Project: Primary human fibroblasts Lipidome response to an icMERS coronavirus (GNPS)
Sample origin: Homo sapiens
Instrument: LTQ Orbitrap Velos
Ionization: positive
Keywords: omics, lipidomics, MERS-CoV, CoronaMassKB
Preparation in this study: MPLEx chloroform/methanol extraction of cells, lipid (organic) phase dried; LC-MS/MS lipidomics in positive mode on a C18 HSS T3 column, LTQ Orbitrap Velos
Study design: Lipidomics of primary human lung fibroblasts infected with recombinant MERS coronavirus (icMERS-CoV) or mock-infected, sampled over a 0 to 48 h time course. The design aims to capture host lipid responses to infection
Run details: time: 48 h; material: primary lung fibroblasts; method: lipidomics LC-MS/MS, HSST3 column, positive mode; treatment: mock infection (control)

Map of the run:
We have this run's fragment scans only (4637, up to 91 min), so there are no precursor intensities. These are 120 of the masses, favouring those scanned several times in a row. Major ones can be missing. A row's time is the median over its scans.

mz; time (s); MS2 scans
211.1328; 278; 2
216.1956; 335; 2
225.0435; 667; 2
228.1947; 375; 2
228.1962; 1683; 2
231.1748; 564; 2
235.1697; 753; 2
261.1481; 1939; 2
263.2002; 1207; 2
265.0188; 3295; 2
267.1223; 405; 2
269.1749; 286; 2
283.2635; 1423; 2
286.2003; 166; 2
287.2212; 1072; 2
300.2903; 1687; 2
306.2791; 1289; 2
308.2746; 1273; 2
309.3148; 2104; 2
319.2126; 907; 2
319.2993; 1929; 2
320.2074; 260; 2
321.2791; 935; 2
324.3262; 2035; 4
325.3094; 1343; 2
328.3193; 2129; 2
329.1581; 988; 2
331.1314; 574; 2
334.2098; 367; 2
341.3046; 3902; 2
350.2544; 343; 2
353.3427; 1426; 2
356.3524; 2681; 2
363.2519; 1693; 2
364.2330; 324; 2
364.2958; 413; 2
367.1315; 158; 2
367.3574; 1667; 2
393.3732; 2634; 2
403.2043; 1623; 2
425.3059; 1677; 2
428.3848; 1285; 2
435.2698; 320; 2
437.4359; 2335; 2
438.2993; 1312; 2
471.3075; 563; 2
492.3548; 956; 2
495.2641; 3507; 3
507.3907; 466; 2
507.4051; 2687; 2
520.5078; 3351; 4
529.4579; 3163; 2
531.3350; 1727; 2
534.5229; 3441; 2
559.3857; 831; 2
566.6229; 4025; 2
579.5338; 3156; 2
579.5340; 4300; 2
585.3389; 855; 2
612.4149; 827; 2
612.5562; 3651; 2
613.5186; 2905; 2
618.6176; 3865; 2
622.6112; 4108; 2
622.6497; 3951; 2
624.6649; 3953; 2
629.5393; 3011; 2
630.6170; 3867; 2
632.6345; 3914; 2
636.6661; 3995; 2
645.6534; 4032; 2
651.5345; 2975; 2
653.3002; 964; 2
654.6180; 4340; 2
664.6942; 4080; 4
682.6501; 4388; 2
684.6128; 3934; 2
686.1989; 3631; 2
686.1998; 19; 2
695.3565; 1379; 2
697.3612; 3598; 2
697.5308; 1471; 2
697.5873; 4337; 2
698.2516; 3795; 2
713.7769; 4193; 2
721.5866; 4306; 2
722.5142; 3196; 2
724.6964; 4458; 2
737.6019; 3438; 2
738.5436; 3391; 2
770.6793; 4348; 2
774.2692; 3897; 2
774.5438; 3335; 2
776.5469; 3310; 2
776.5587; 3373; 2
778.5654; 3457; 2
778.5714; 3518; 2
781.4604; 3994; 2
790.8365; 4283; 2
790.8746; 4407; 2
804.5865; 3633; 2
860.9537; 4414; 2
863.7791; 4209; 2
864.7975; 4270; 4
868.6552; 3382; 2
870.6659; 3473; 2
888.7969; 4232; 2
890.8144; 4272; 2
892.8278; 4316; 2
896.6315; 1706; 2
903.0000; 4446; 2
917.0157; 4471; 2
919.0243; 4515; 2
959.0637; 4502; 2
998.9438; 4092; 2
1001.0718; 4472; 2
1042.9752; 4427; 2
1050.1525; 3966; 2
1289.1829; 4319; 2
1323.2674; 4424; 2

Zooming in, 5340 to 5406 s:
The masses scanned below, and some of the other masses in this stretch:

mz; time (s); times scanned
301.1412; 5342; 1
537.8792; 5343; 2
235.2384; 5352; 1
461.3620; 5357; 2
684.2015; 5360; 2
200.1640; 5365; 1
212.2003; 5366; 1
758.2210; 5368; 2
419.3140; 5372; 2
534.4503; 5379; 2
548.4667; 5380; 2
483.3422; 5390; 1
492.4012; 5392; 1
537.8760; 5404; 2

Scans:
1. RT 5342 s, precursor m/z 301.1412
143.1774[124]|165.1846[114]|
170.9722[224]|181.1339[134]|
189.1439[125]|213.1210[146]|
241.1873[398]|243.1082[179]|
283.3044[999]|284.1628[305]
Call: The ion is C16H22NaO4+. Another ion of the same compound would help confirm this.

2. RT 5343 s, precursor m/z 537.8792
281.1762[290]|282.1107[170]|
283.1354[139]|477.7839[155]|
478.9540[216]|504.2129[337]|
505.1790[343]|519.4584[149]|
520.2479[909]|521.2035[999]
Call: Reads as inorganic or metal-containing ion. A better scan would help confirm this. Estimated probability 0.78.

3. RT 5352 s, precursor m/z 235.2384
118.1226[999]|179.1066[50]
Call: The ion is C12H31N2O2+. Estimated probability 0.97.
Fragment ions: m/z 118.1226 C6H16NO+ (loss of C6H15NO)

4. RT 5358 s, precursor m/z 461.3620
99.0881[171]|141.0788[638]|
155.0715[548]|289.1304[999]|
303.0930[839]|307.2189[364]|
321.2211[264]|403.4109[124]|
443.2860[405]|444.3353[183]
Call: Best ion formula, uncertain: C29H49O4+. A better scan would help confirm this. Much of the strong signal is not assigned to this ion.

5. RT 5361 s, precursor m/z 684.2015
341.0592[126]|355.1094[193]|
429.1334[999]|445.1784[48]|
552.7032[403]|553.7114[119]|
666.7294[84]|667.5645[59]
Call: Reads as siloxane background ion. A better scan would help confirm this. Estimated probability 0.93.

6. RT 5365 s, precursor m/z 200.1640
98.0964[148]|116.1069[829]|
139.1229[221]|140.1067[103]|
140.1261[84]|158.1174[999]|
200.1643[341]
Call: Ion C11H22NO2+, likely [M+H]+ of C11H21NO2; structure open. Estimated probability 0.74.
Fragment ions: m/z 200.1643 precursor | m/z 158.1174 C8H16NO2+ (loss of C3H6) | m/z 140.1067 C8H14NO+ (loss of C3H8O) | m/z 116.1069 C6H14NO+ (loss of C5H8O) | m/z 98.0964 C6H12N+ (loss of C5H10O2)

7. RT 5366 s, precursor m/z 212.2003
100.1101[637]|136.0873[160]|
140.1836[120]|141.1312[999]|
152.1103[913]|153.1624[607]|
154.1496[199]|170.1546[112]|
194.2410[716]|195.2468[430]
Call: Best ion formula, uncertain: C13H26NO+. A better scan would help confirm this. Much of the strong signal is not assigned to this ion.

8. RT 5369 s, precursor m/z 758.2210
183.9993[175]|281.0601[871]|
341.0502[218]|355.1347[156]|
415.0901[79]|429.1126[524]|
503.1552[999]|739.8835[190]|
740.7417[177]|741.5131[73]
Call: Reads as siloxane background ion. A better scan would help confirm this. Estimated probability 0.93.

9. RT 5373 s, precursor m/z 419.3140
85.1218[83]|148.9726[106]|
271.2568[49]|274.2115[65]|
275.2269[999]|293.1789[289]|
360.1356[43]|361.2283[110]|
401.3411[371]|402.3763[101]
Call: Best ion formula, uncertain: C26H43O4+. A better scan would help confirm this. Much of the strong signal is not assigned to this ion.

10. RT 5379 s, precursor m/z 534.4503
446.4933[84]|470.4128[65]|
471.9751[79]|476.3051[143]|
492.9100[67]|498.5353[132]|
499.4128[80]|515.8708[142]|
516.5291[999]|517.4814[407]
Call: Best ion formula, uncertain: C33H60NO4+. A better scan would help confirm this.

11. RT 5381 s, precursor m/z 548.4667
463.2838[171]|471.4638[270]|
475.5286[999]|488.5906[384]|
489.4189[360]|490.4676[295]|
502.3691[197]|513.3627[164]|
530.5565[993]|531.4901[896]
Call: Best ion formula, uncertain: C34H62NO4+. A better scan would help confirm this.

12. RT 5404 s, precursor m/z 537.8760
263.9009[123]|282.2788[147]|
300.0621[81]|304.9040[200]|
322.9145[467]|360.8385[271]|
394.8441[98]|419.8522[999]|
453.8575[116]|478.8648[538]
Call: Reads as inorganic or metal-containing ion. Estimated probability 0.80.

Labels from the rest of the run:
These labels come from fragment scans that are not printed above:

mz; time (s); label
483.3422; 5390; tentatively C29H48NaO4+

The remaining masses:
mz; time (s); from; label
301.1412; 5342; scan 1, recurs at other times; probably C16H22NaO4+ (perhaps background, or a peak's tail)
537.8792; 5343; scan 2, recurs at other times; probably an inorganic or metal-containing ion (perhaps background, or a peak's tail)
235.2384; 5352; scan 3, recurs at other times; C12H31N2O2+ (perhaps background, or a peak's tail)
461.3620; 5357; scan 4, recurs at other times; tentatively C29H49O4+ (the spectrum may be mixed) (perhaps background, or a peak's tail)
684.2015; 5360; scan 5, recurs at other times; probably a siloxane background ion (perhaps background, or a peak's tail)
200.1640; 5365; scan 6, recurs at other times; probably C11H21NO2 [M+H]+ (perhaps background, or a peak's tail)
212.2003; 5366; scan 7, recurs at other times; tentatively C13H26NO+ (the spectrum may be mixed) (perhaps background, or a peak's tail)
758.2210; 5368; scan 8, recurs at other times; probably a siloxane background ion (perhaps background, or a peak's tail)
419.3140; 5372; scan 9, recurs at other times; tentatively C26H43O4+ (the spectrum may be mixed) (perhaps background, or a peak's tail)
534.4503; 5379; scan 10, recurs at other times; tentatively C33H60NO4+ (perhaps background, or a peak's tail)
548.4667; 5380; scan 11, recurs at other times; tentatively C34H62NO4+ (perhaps background, or a peak's tail)
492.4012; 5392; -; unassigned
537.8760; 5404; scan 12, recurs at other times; probably an inorganic or metal-containing ion (perhaps background, or a peak's tail)